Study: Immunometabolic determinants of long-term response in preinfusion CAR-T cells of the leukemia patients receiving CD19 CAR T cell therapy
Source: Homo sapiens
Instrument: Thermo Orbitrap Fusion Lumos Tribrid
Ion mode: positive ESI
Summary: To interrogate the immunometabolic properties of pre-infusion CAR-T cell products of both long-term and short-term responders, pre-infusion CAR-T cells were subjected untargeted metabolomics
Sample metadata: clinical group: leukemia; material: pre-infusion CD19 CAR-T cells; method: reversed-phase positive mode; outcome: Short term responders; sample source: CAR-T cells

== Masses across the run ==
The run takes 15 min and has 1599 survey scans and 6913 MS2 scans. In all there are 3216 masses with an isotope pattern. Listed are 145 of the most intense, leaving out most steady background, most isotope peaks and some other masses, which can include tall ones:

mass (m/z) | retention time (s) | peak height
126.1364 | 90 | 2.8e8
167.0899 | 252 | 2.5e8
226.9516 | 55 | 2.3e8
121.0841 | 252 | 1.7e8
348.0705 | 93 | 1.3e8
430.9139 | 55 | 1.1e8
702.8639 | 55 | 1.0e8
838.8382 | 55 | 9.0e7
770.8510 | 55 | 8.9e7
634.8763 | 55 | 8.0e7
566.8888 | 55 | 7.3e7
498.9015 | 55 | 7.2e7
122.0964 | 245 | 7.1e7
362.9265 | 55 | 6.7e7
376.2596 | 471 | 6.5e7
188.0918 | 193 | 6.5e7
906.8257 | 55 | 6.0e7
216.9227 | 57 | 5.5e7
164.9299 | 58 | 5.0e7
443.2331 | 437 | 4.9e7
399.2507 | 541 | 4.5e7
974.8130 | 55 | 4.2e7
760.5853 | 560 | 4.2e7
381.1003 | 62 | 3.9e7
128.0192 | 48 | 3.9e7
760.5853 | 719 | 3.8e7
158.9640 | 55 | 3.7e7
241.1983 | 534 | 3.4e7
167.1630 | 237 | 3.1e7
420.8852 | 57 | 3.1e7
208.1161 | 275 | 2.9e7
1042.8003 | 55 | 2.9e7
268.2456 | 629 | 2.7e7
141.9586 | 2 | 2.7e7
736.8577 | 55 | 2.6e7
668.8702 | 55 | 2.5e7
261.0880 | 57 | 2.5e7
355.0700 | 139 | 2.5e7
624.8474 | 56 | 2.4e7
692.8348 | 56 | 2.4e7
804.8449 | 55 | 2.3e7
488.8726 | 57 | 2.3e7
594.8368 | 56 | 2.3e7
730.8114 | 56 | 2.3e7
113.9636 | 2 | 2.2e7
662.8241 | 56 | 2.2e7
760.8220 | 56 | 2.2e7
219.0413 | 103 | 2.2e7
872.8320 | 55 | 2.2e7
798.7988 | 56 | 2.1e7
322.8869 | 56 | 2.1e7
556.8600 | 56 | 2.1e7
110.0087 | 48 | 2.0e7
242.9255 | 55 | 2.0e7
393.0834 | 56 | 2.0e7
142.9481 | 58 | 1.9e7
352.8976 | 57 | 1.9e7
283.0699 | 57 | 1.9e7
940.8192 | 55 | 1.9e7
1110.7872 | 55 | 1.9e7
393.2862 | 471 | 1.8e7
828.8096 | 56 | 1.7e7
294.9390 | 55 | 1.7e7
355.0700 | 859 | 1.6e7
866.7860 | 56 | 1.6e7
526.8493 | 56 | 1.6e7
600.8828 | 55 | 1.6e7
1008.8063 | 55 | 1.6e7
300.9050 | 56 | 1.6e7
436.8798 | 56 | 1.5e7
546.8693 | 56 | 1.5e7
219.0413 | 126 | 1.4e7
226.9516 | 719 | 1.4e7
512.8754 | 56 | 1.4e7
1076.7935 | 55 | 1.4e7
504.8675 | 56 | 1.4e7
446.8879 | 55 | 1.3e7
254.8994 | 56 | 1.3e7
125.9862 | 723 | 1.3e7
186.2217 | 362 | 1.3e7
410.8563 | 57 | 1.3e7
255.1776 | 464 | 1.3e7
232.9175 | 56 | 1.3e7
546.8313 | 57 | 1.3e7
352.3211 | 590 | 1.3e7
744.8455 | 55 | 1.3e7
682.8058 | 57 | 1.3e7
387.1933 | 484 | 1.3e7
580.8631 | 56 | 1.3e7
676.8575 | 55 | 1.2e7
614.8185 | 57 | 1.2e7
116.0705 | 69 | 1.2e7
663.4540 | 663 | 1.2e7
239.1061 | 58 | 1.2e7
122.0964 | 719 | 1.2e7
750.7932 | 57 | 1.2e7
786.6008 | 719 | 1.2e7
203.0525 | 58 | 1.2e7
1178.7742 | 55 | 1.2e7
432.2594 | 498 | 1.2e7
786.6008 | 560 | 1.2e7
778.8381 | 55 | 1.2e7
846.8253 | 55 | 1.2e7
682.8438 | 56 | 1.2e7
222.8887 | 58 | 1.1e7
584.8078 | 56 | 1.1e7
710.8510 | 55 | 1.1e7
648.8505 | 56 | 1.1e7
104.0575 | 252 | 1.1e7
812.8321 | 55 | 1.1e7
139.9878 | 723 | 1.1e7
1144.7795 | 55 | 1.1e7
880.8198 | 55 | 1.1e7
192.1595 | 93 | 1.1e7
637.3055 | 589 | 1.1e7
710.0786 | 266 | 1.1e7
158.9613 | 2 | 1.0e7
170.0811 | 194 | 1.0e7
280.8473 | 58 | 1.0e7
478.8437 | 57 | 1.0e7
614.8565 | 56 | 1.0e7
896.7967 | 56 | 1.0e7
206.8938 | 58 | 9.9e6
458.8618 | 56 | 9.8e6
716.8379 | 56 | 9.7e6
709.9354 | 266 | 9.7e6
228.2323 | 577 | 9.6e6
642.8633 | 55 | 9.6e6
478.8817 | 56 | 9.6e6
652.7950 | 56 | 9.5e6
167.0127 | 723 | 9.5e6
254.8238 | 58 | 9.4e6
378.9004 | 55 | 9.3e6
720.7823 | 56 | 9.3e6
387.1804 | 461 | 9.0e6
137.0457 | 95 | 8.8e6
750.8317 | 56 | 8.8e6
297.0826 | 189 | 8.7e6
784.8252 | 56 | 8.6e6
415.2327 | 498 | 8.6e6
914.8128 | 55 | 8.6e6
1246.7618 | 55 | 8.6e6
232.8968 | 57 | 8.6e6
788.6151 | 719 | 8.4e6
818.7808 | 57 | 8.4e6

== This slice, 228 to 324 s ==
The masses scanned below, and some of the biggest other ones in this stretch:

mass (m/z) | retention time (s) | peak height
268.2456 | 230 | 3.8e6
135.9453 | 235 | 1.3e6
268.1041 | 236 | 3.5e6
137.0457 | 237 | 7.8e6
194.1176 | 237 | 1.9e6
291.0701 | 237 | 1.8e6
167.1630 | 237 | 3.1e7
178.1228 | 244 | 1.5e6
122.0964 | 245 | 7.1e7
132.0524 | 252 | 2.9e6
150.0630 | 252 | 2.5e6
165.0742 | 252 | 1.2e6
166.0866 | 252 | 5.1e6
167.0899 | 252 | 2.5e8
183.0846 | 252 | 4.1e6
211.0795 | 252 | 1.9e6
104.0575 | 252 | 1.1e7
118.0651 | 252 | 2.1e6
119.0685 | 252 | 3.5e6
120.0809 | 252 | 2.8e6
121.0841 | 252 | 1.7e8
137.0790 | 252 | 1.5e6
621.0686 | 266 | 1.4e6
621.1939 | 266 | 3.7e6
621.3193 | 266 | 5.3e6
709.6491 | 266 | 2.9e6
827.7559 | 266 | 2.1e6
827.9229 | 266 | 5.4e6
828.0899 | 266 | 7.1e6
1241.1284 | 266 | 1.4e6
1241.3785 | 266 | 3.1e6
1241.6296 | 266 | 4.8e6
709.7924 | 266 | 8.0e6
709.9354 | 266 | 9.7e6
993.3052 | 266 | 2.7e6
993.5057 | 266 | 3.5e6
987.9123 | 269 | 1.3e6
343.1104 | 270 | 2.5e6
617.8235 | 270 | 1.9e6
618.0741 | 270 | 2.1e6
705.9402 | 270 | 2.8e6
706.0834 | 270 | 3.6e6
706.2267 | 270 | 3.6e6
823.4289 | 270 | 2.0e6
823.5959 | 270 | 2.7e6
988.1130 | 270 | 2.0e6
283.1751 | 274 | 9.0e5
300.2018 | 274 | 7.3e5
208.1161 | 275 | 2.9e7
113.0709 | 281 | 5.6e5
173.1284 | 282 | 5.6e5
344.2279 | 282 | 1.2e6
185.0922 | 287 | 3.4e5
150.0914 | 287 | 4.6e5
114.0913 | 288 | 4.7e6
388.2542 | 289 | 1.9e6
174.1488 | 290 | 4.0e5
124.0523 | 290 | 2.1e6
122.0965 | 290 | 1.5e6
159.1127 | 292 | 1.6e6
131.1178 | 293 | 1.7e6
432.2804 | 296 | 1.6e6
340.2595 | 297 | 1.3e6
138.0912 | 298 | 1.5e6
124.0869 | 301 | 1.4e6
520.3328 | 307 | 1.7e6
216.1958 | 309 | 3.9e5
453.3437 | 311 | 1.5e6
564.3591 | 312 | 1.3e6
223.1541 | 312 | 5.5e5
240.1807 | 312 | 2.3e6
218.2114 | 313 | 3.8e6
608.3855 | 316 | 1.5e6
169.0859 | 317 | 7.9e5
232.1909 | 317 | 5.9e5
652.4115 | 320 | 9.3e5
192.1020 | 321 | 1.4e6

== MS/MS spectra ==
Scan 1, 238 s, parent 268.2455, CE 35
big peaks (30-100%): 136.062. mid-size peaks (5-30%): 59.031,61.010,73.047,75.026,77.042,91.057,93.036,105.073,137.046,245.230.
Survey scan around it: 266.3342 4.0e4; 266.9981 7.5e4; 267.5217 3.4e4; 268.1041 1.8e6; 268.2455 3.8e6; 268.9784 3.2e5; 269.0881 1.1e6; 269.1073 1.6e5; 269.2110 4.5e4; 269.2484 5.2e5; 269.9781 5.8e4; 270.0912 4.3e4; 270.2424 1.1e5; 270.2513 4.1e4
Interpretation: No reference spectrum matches. No formula scored well.

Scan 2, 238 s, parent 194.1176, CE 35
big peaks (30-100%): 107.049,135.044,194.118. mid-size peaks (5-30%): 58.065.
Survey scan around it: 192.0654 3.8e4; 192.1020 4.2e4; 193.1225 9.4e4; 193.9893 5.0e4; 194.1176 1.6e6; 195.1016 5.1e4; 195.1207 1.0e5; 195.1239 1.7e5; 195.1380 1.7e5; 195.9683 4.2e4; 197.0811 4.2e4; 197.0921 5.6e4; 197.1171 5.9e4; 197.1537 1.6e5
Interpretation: [M]+ of C11H16NO2; best candidate, uncertain: (4-carboxyphenyl)methyl-trimethylazanium, C[N+](C)(C)Cc1ccc(C(=O)O)cc1.
Fragment ions: 194.118 precursor | 135.044 C8H7O2+ (loss of C3H9N) | 107.049 C7H7O+ (loss of C4H9NO) | 58.065 C3H8N+ (loss of C8H8O2)
Chance of each structure for C11H16NO2 [M]+: (4-carboxyphenyl)methyl-trimethylazanium, C[N+](C)(C)Cc1ccc(C(=O)O)cc1: 57% | (3-carboxyphenyl)methyl-trimethylazanium, C[N+](C)(C)Cc1cccc(C(=O)O)c1: 6% | something else: 37%

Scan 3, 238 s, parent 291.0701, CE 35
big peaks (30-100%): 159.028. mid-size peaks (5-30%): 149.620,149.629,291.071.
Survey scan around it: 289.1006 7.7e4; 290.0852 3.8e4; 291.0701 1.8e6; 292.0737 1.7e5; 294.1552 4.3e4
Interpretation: Tentative composition C10H12N4NaO5+. This scan alone may not settle the call.
Fragment ions: 291.071 precursor | 159.028 C5H4N4NaO+ (loss of C5H8O4)
Chance of each structure for C10H12N4O5 [M+Na]+: Inosine, O=c1nc[nH]c2c1ncn2C1OC(CO)C(O)C1O: 30% | something else: 70%

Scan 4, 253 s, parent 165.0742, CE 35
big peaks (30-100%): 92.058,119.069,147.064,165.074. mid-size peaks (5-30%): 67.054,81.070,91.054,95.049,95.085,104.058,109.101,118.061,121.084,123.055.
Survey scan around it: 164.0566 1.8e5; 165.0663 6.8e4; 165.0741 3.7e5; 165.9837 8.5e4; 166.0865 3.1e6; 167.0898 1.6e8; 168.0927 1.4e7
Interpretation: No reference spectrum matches. No formula scored well. Precursor loses H2O to 147.064, CO2 to 121.084, CH2O2 to 119.069. Fragments with one fitting formula: 95.085 C7H11+, 91.054 C7H7+, 81.070 C6H9+, 67.054 C5H7+. Possible markers: 91.054 (benzyl or tropylium).

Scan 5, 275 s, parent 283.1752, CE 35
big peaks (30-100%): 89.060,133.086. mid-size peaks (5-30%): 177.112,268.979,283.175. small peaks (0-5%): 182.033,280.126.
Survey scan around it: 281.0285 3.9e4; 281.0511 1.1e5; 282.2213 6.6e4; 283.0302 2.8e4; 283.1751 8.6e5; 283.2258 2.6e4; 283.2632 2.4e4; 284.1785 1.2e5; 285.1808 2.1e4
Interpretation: [M+H]+ of C12H26O7, probably Hexaethylene glycol, OCCOCCOCCOCCOCCOCCO. Class: Organooxygen compounds.
Fragment ions: 283.175 precursor | 177.112 C8H17O4+ (piece *CCOCCOCCOCCO) | 133.086 C6H13O3+ (piece *CCOCCOCCO) | 89.060 C4H9O2+ (piece *CCOCCO)
Chance of each structure for C12H26O7 [M+H]+: Hexaethylene glycol, OCCOCCOCCOCCOCCOCCO: 82% | something else: 18%

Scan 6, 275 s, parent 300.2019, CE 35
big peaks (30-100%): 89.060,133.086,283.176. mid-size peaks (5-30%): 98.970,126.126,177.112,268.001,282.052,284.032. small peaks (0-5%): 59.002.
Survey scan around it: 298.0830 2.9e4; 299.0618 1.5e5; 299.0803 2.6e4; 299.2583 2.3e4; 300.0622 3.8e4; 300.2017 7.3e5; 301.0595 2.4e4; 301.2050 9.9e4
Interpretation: Elutes with scan 5, and the two masses fit one molecule, C12H26O7, as [M+H]+ there and [M+NH4]+ here. [M+NH4]+ of C12H26O7: Hexaethylene glycol, OCCOCCOCCOCCOCCOCCO.
Fragment ions: 283.176 C12H27O7+ (loss of NH3) | 133.086 C6H13O3+ (piece *CCOCCOCCO) | 89.060 C4H9O2+ (piece *CCOCCO)
Chance of each structure for C12H26O7 [M+NH4]+: Hexaethylene glycol, OCCOCCOCCOCCOCCOCCO: 92% | something else: 8%

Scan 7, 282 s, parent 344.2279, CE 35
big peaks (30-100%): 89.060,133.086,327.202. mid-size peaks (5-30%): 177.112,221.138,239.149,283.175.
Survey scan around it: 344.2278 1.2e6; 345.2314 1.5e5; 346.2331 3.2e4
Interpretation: [M+NH4]+ of C14H30O8: heptaethylene glycol, OCCOCCOCCOCCOCCOCCOCCO. Class: Organooxygen compounds.
Fragment ions: 327.202 C14H31O8+ (loss of NH3) | 283.175 C12H27O7+ (piece *OCCOCCOCCOCCOCCOCCO) | 239.149 C10H23O6+ (piece *OCCOCCOCCOCCOCCO) | 177.112 C8H17O4+ (piece *CCOCCOCCOCCO) | 133.086 C6H13O3+ (piece *CCOCCOCCO) | 89.060 C4H9O2+ (piece *CCOCCO)
Chance of each structure for C14H30O8 [M+NH4]+: heptaethylene glycol, OCCOCCOCCOCCOCCOCCOCCO: 95% | something else: 5%

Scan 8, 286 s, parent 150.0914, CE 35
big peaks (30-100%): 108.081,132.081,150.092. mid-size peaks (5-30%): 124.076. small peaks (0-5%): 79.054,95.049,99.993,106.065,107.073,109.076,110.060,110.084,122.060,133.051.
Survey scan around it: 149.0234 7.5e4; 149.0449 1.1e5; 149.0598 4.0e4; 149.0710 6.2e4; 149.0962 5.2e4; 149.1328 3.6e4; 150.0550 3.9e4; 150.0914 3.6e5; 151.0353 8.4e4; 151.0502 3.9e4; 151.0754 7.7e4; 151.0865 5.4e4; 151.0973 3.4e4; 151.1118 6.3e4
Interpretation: C9H12NO+; most likely C9H11NO as [M+H]+. No structure assigned.
Fragment ions: 150.092 precursor | 132.081 C9H10N+ (loss of H2O) | 124.076 C7H10NO+ (loss of C2H2) | 122.060 C7H8NO+ (loss of C2H4) | 110.060 C6H8NO+ (loss of C3H4) | 108.081 C7H10N+ (loss of C2H2O) | 107.073 C7H9N+• | 106.065 C7H8N+ (loss of C2H4O) | 95.049 C6H7O+ (loss of C3H5N) | 79.054 C6H7+ (loss of C3H5NO)

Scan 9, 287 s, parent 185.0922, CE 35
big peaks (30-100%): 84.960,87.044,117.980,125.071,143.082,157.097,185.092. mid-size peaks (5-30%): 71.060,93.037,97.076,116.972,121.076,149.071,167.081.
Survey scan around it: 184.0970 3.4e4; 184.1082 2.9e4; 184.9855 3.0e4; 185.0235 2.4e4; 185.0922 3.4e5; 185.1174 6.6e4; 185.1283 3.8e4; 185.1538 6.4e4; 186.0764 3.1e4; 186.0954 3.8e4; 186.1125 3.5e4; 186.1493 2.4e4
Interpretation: Tentative composition C8H13N2O3+.
Fragment ions: 185.092 precursor | 167.081 C8H11N2O2+ (loss of H2O) | 157.097 C7H13N2O2+ (loss of CO) | 149.071 C8H9N2O+ (loss of 2 H2O) | 143.082 C6H11N2O2+ (loss of C2H2O) | 125.071 C6H9N2O+ (loss of C2H4O2) | 121.076 C7H9N2+ (loss of CH2O2 + H2O) | 97.076 C5H9N2+ (loss of C3H4O3) | 87.044 C4H7O2+ (loss of C4H6N2O) | 71.060 C3H7N2+ (loss of C5H6O3)

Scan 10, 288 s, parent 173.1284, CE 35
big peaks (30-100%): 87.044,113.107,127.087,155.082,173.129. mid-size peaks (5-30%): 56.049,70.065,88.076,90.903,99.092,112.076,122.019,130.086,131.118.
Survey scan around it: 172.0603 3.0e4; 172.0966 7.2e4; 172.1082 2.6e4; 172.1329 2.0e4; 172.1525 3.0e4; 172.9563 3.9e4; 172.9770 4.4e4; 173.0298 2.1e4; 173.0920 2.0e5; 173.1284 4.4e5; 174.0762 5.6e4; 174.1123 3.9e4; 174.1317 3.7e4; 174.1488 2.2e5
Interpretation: C8H17N2O2+; most likely C8H16N2O2 as [M+H]+. No structure assigned.
Fragment ions: 173.129 precursor | 131.118 C6H15N2O+ (loss of C2H2O) | 130.086 C6H12NO2+ (loss of C2H5N) | 127.087 C6H11N2O+ (loss of C2H6O) | 113.107 C6H13N2+ (loss of C2H4O2) | 112.076 C6H10NO+ (loss of C2H7NO) | 99.092 C5H11N2+ (loss of C3H6O2) | 88.076 C4H10NO+ (loss of C4H7NO) | 87.044 C4H7O2+ (loss of C4H10N2) | 70.065 C4H8N+ (loss of C4H9NO2) | 56.049 C3H6N+ (loss of C5H11NO2)
Chance of each structure for C8H16N2O2 [M+H]+: 2-piperazin-1-ylethyl acetate, CC(=O)OCCN1CCNCC1: 22% | 1-[4-(2-hydroxyethyl)piperazin-1-yl]ethanone, CC(=O)N1CCN(CCO)CC1: 6% | something else: 72%

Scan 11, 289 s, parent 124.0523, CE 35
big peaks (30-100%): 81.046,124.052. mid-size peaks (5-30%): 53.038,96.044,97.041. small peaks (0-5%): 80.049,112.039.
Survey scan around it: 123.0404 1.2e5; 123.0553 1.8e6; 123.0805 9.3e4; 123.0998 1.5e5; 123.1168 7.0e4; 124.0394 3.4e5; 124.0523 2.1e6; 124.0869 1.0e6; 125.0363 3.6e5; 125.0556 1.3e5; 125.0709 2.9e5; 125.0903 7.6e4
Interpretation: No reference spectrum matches. No formula scored well. Precursor loses HCN to 97.041, HNCO to 81.046. Fragments with one fitting formula: 96.044 C5H6NO+, 80.049 C5H6N+, 53.038 C4H5+.

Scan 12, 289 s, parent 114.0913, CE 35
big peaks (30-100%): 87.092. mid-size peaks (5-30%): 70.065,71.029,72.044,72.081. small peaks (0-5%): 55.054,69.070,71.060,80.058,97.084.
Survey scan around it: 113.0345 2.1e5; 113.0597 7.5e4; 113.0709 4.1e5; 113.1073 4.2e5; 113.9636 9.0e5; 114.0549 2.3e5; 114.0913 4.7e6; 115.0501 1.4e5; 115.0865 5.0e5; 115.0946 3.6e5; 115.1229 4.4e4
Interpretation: Composition C6H12NO+; not identified further. Some main peaks are unassigned, so the spectrum may be mixed.

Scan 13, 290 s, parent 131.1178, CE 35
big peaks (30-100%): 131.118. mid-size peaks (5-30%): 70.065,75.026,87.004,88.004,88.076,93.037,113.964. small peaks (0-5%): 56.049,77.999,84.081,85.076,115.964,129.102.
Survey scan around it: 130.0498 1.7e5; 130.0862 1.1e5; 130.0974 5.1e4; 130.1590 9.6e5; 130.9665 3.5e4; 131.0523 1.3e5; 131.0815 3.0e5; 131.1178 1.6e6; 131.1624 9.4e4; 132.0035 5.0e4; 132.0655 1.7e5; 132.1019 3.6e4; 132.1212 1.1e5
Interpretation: Composition C6H15N2O+; not identified further. May be an in-source fragment.

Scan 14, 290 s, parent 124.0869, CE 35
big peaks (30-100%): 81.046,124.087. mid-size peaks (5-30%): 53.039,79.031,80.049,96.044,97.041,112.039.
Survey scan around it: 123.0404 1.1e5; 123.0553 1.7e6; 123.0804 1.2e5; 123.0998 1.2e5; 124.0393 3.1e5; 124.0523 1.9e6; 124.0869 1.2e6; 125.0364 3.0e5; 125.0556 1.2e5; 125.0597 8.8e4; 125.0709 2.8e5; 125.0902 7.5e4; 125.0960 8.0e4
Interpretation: C6H10N3+; most likely C6H9N3 as [M+H]+. No structure assigned. The spectrum may be mixed.

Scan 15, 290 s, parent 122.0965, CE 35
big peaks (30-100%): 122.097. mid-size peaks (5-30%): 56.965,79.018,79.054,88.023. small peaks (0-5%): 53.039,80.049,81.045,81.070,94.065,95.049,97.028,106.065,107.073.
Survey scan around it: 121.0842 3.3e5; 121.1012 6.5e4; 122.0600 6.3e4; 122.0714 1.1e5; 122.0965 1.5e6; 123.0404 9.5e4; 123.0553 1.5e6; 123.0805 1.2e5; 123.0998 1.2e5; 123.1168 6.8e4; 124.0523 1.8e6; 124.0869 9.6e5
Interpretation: C8H12N+; most likely C8H11N as [M+H]+. No structure assigned.

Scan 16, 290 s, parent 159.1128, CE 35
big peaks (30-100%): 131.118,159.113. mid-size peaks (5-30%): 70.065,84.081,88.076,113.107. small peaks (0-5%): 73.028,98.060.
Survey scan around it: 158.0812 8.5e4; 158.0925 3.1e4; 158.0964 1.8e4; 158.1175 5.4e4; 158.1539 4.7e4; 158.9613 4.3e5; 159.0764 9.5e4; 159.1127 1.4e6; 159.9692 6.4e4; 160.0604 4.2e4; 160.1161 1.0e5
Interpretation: [M+H]+ of C7H14N2O2, probably 4-(2-hydroxyethyl)piperazine-1-carbaldehyde, O=CN1CCN(CCO)CC1. Class: Diazinanes.
Fragment ions: 159.113 precursor | 131.118 C6H15N2O+ (loss of CO) | 113.107 C6H13N2+ (loss of CH2O2) | 98.060 C5H8NO+ (loss of C2H7NO) | 88.076 C4H10NO+ (loss of C3H5NO) | 84.081 C5H10N+ (loss of C2H5NO2) | 73.028 C3H5O2+ (loss of C4H10N2) | 70.065 C4H8N+ (loss of C3H7NO2)
Chance of each structure for C7H14N2O2 [M+H]+: 4-(2-hydroxyethyl)piperazine-1-carbaldehyde, O=CN1CCN(CCO)CC1: 73% | 1-(2-hydroxyethyl)-3-methylpiperazin-2-one, CC1NCCN(CCO)C1=O: 3% | something else: 24%

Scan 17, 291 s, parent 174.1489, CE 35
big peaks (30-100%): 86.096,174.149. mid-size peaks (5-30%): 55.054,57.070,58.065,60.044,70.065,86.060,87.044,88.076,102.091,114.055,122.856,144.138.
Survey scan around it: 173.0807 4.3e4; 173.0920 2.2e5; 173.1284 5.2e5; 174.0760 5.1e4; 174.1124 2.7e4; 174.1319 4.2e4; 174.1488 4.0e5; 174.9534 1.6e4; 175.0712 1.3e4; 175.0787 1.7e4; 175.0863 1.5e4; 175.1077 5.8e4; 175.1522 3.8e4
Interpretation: Composition C9H20NO2+; not identified further.
Fragment ions: 174.149 precursor | 144.138 C8H18NO+ (loss of CH2O) | 102.091 C5H12NO+ (loss of C4H8O) | 88.076 C4H10NO+ (loss of C5H10O) | 87.044 C4H7O2+ (loss of C5H13N) | 86.096 C5H12N+ (loss of C4H8O2) | 86.060 C4H8NO+ (loss of C5H12O) | 70.065 C4H8N+ (loss of C5H12O2) | 60.044 C2H6NO+ (loss of C7H14O) | 58.065 C3H8N+ (loss of C6H12O2) | 57.070 C4H9+ (loss of C5H11NO2) | 55.054 C4H7+ (loss of C5H13NO2)

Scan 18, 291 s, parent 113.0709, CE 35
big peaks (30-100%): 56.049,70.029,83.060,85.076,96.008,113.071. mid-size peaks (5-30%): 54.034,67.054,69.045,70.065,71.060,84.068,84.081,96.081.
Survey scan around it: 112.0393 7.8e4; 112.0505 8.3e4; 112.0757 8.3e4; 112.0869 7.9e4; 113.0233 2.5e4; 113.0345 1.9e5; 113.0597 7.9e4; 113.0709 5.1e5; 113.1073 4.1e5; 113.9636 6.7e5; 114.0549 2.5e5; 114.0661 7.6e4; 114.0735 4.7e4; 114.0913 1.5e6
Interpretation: C5H9N2O+; most likely C5H8N2O as [M+H]+. No structure assigned. The spectrum may be mixed.
Fragment ions: 113.071 precursor | 85.076 C4H9N2+ (loss of CO) | 83.060 C4H7N2+ (loss of CH2O) | 71.060 C3H7N2+ (loss of C2H2O) | 70.065 C4H8N+ (loss of HNCO) | 70.029 C3H4NO+ (loss of C2H5N) | 69.045 C3H5N2+ (loss of C2H4O) | 56.049 C3H6N+ (loss of C2H3NO) | 54.034 C3H4N+ (loss of C2H5NO)
Chance of each structure for C5H8N2O [M+H]+: C1CNC(C2CO2)=N1 (in silico): 5% | 3-methyl-2H-imidazole-1-carbaldehyde, CN1C=CN(C=O)C1: 4% | 2-methyl-1,3-dihydroimidazole-2-carbaldehyde, CC1(C=O)NC=CN1: 4% | 3-methyl-1,2-dihydroimidazole-2-carbaldehyde, CN1C=CNC1C=O: 4% | something else: 83%

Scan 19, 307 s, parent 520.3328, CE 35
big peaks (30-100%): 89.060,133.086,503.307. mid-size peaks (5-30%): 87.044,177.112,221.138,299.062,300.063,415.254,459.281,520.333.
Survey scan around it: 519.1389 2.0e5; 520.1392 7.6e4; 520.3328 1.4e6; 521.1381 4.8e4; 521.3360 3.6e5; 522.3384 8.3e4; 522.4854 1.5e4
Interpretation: C22H46O12, [M+NH4]+: undecaethylene glycol or an isomer (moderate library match). OCCOCCOCCOCCOCCOCCOCCOCCOCCOCCOCCO.
Fragment ions: 520.333 precursor | 503.307 C22H47O12+ (loss of NH3) | 221.138 C10H21O5+ | 177.112 C8H17O4+ | 133.086 C6H13O3+ | 89.060 C4H9O2+ | 87.044 C4H7O2+

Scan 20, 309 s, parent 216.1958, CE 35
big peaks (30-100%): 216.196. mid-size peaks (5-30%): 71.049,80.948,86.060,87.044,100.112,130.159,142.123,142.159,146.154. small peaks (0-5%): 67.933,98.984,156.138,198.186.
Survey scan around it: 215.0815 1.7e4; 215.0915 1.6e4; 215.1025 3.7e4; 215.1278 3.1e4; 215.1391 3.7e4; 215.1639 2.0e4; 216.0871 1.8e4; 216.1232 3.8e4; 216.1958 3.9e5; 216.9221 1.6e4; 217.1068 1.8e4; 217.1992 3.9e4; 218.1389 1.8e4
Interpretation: Composition C12H26NO2+; not identified further.
Fragment ions: 216.196 precursor | 198.186 C12H24NO+ (loss of H2O) | 156.138 C9H18NO+ (loss of C3H8O) | 146.154 C8H20NO+ (loss of C4H6O) | 142.159 C9H20N+ (loss of C3H6O2) | 142.123 C8H16NO+ (loss of C4H10O) | 130.159 C8H20N+ (loss of C4H6O2) | 100.112 C6H14N+ (loss of C6H12O2) | 87.044 C4H7O2+ (loss of C8H19N) | 86.060 C4H8NO+ (loss of C8H18O) | 71.049 C4H7O+ (loss of C8H19NO)

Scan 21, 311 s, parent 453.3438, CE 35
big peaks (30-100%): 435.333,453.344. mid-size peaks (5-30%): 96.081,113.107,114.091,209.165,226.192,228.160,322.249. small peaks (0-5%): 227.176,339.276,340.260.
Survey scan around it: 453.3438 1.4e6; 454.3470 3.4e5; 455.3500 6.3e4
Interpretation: Composition C24H45N4O4+; not identified further. Class: Lactams.
Fragment ions: 453.344 precursor | 435.333 C24H43N4O3+ (loss of H2O) | 340.260 C18H34N3O3+ (loss of C6H11NO) | 339.276 C18H35N4O2+ (loss of C6H10O2) | 322.249 C18H32N3O2+ (loss of C6H13NO2) | 228.160 C12H22NO3+ | 227.176 C12H23N2O2+ | 226.192 C12H24N3O+ | 209.165 C12H21N2O+ | 114.091 C6H12NO+ | 113.107 C6H13N2+ | 96.081 C6H10N+

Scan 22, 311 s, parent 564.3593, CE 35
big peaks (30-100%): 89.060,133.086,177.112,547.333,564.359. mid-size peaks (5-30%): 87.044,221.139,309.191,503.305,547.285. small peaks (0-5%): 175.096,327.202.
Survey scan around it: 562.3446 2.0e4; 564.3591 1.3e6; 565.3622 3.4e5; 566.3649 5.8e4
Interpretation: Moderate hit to dodecaethylene glycol, OCCOCCOCCOCCOCCOCCOCCOCCOCCOCCOCCOCCO; C24H50O13 as [M+NH4]+. The formula is firmer than the structure. Compound class: Organic oxygen compounds / Organooxygen compounds.
Fragment ions: 564.359 precursor | 547.333 C24H51O13+ (loss of NH3) | 503.305 C22H47O12+ (loss of C2H7NO) | 309.191 C14H29O7+ | 221.139 C10H21O5+ | 177.112 C8H17O4+ | 175.096 C8H15O4+ | 133.086 C6H13O3+ | 89.060 C4H9O2+ | 87.044 C4H7O2+

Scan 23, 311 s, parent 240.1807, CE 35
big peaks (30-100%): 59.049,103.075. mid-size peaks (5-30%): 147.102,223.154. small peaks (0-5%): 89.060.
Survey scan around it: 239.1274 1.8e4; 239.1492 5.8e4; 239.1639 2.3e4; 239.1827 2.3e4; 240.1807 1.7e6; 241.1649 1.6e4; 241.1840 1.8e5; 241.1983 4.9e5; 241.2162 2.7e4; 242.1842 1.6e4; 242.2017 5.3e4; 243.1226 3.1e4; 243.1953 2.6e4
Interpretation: Tetraglyme, COCCOCCOCCOCCOC or a close isomer (C10H22O5, [M+NH4]+). Class: Organooxygen compounds.
Fragment ions: 223.154 C10H23O5+ (loss of NH3) | 147.102 C7H15O3+ | 103.075 C5H11O2+ | 89.060 C4H9O2+ | 59.049 C3H7O+
Chance of each structure for C10H22O5 [M+NH4]+: Tetraglyme, COCCOCCOCCOCCOC: 49% | something else: 51%

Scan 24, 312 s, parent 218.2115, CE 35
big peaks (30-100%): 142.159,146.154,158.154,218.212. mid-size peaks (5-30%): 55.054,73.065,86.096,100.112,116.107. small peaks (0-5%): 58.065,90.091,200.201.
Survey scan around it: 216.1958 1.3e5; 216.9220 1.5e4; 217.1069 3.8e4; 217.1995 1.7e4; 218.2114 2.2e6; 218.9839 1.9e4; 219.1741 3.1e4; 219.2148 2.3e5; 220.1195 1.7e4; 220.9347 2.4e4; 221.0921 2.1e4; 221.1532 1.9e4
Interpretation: Composition C12H28NO2+; not identified further.
Fragment ions: 218.212 precursor | 200.201 C12H26NO+ (loss of H2O) | 158.154 C9H20NO+ (loss of C3H8O) | 146.154 C8H20NO+ (loss of C4H8O) | 142.159 C9H20N+ (loss of C3H8O2) | 116.107 C6H14NO+ (loss of C6H14O) | 100.112 C6H14N+ (loss of C6H14O2) | 90.091 C4H12NO+ (loss of C8H16O) | 86.096 C5H12N+ (loss of C7H16O2) | 73.065 C4H9O+ (loss of C8H19NO) | 58.065 C3H8N+ (loss of C9H20O2) | 55.054 C4H7+

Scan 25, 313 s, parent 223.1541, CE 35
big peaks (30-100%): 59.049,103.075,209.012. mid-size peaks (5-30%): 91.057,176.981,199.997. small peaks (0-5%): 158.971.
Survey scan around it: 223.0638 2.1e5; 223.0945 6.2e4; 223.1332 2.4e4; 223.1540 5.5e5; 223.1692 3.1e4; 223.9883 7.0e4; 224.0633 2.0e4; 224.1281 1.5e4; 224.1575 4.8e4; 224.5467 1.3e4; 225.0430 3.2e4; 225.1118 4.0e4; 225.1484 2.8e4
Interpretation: Comes out with scan 23, and the two masses fit one molecule, C10H22O5, as [M+NH4]+ there and [M+H]+ here. [M+H]+ of C10H22O5, probably Tetraglyme, COCCOCCOCCOCCOC.
Fragment ions: 103.075 C5H11O2+ (piece *CCOCCOC) | 59.049 C3H7O+ (loss of C7H16O4)
Chance of each structure for C10H22O5 [M+H]+: Tetraglyme, COCCOCCOCCOCCOC: 81% | something else: 19%

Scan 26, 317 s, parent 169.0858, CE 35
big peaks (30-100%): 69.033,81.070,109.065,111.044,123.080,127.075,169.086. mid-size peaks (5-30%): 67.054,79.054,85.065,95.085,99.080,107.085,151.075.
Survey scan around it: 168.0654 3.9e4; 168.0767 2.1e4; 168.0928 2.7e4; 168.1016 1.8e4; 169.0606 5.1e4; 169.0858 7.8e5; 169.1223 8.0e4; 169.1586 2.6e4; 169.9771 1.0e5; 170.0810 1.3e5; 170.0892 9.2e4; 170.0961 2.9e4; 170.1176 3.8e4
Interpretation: Composition C9H13O3+; not identified further.
Fragment ions: 169.086 precursor | 151.075 C9H11O2+ (loss of H2O) | 127.075 C7H11O2+ (loss of C2H2O) | 123.080 C8H11O+ (loss of CH2O2) | 111.044 C6H7O2+ (loss of C3H6O) | 109.065 C7H9O+ (loss of C2H4O2) | 107.085 C8H11+ (loss of CH2O3) | 99.080 C6H11O+ (loss of C3H2O2) | 95.085 C7H11+ (loss of C2H2O3) | 85.065 C5H9O+ (loss of C4H4O2) | 81.070 C6H9+ (loss of C3H4O3) | 79.054 C6H7+ (loss of C3H6O3) | 69.033 C4H5O+ (loss of C5H8O2) | 67.054 C5H7+ (loss of C4H6O3)
Chance of each structure for C9H12O3 [M+H]+: 3-methyl-2-(3-oxobutyl)-2H-furan-5-one, CC(=O)CCC1OC(=O)C=C1C: 18% | Epoxyoxophorone, CC1(C)CC(=O)C2OC2(C)C1=O: 4% | 2-(3-oxobutyl)cyclopentane-1,3-dione, CC(=O)CCC1C(=O)CCC1=O: 3% | CC(=O)CCC1=C(C)COC1=O (in silico): 3% | something else: 72%

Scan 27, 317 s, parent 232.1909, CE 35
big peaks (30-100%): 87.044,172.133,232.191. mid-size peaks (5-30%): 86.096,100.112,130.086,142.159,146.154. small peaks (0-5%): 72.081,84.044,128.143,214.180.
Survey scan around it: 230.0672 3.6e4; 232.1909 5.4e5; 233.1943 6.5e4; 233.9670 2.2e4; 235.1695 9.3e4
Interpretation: C12H26NO3+; most likely C12H25NO3 as [M+H]+. No structure assigned.
Fragment ions: 232.191 precursor | 214.180 C12H24NO2+ (loss of H2O) | 172.133 C9H18NO2+ (loss of C3H8O) | 146.154 C8H20NO+ (loss of C4H6O2) | 142.159 C9H20N+ (loss of C3H6O3) | 130.086 C6H12NO2+ (loss of C6H14O) | 128.143 C8H18N+ (loss of C4H8O3) | 100.112 C6H14N+ (loss of C6H12O3) | 87.044 C4H7O2+ (loss of C8H19NO) | 86.096 C5H12N+ (loss of C7H14O3) | 84.044 C4H6NO+ | 72.081 C4H10N+ (loss of C8H16O3)
Chance of each structure for C12H25NO3 [M+H]+: CCCC[N+]([O-])(CCCC)CCCC(=O)O (in silico): 18% | something else: 82%

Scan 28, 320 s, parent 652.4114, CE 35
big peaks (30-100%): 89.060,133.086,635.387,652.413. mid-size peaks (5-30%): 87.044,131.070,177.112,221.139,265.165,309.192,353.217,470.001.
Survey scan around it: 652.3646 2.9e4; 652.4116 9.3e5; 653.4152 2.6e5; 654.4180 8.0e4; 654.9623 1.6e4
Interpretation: C28H58O15, [M+NH4]+: HO-PEG14-OH or an isomer (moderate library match). C(COCCO)OCCOCCOCCOCCOCCOCCOCCOCCOCCOCCOCCOCCO.
Fragment ions: 652.413 precursor | 635.387 C28H59O15+ (loss of NH3) | 353.217 C16H33O8+ | 309.192 C14H29O7+ | 221.139 C10H21O5+ | 177.112 C8H17O4+ | 133.086 C6H13O3+ | 131.070 C6H11O3+ | 89.060 C4H9O2+ | 87.044 C4H7O2+

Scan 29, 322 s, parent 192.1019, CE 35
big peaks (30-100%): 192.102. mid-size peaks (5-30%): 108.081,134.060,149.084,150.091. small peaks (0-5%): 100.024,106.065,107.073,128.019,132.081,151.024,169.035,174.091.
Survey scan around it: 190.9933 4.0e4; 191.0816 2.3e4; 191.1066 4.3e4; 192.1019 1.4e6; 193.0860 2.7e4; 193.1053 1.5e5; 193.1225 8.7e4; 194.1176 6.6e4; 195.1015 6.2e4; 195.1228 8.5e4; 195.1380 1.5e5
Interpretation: Composition C11H14NO2+; not identified further.
Fragment ions: 192.102 precursor | 174.091 C11H12NO+ (loss of H2O) | 150.091 C9H12NO+ (loss of C2H2O) | 149.084 C9H11NO+• | 134.060 C8H8NO+ (loss of C3H6O) | 132.081 C9H10N+ (loss of C2H4O2) | 108.081 C7H10N+ (loss of C4H4O2) | 107.073 C7H9N+• | 106.065 C7H8N+ (loss of C4H6O2)

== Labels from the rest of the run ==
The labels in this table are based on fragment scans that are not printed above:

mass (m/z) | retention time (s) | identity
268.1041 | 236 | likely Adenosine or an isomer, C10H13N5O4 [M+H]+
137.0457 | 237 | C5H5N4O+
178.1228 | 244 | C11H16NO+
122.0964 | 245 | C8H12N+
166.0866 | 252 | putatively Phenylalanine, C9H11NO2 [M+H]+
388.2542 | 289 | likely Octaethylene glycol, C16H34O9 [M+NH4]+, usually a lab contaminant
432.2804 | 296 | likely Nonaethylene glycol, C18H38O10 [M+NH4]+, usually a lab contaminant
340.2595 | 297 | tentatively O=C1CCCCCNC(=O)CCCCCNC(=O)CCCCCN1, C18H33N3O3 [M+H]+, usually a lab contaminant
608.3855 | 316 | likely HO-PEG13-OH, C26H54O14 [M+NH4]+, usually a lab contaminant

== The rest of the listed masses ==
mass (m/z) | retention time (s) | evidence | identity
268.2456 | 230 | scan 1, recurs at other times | unassigned (perhaps background, or a peak's tail)
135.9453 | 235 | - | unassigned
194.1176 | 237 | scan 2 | tentatively (4-carboxyphenyl)methyl-trimethylazanium, C11H16NO2 [M]+, usually a lab contaminant
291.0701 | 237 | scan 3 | tentatively C10H12N4NaO5+
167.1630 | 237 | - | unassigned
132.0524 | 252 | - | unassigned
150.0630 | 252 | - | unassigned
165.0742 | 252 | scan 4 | unassigned
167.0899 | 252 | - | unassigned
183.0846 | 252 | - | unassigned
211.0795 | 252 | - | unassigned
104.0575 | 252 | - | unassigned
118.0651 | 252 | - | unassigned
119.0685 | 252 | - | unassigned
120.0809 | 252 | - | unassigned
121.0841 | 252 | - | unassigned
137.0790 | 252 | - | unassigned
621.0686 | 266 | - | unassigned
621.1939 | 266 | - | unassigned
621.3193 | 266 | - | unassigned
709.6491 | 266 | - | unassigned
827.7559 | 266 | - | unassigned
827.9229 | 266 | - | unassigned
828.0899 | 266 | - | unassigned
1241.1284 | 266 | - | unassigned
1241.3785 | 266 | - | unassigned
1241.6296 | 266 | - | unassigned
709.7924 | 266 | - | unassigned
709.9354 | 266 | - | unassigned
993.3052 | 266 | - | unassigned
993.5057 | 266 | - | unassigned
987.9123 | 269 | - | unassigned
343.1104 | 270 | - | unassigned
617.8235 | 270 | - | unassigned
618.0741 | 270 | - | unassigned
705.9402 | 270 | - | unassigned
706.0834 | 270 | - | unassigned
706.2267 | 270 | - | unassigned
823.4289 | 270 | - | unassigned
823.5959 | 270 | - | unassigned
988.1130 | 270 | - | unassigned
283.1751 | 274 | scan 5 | likely Hexaethylene glycol, C12H26O7 [M+H]+, usually a lab contaminant
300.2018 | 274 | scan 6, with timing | probably [M+NH4]+ of the molecule that gives 283.1751 (likely Hexaethylene glycol), usually a lab contaminant
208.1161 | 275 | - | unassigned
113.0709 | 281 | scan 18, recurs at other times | probably C5H8N2O [M+H]+ (the spectrum may be mixed) (perhaps background, or a peak's tail)
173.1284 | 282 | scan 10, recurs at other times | probably C8H16N2O2 [M+H]+ (perhaps background, or a peak's tail)
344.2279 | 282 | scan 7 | heptaethylene glycol, C14H30O8 [M+NH4]+, usually a lab contaminant
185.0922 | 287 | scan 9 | tentatively C8H13N2O3+
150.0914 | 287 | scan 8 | probably C9H11NO [M+H]+
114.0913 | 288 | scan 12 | probably C6H12NO+ (the spectrum may be mixed)
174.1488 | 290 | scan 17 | C9H20NO2+
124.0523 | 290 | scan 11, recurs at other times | unassigned (perhaps background, or a peak's tail)
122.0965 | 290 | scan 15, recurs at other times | probably C8H11N [M+H]+ (perhaps background, or a peak's tail)
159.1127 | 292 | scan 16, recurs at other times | likely 4-(2-hydroxyethyl)piperazine-1-carbaldehyde, C7H14N2O2 [M+H]+, usually a lab contaminant (perhaps background, or a peak's tail)
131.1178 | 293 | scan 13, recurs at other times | probably C6H15N2O+ (perhaps background, or a peak's tail)
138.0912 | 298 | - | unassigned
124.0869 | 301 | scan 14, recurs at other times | probably C6H9N3 [M+H]+ (the spectrum may be mixed) (perhaps background, or a peak's tail)
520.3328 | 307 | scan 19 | tentatively undecaethylene glycol or an isomer, C22H46O12 [M+NH4]+, usually a lab contaminant
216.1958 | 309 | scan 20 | C12H26NO2+
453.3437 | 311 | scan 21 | C24H45N4O4+
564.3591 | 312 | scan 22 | tentatively dodecaethylene glycol or an isomer, C24H50O13 [M+NH4]+, usually a lab contaminant
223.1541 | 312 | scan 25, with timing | probably [M+H]+ of the molecule that gives 240.1807 (Tetraglyme or an isomer), usually a lab contaminant
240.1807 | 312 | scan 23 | Tetraglyme or an isomer, C10H22O5 [M+NH4]+, usually a lab contaminant
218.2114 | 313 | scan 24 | C12H28NO2+
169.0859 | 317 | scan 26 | C9H13O3+
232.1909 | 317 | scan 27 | probably C12H25NO3 [M+H]+
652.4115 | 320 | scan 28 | tentatively HO-PEG14-OH or an isomer, C28H58O15 [M+NH4]+, usually a lab contaminant
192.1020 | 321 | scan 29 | C11H14NO2+

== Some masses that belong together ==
- At 274 s, 2 masses probably come from one molecule, likely Hexaethylene glycol (C12H26O7), usually a lab contaminant: 283.1751 [M+H]+ and 300.2018 [M+NH4]+.
- At 312 s, 2 masses probably come from one molecule, Tetraglyme or an isomer (C10H22O5), usually a lab contaminant: 240.1807 [M+NH4]+ and 223.1541 [M+H]+.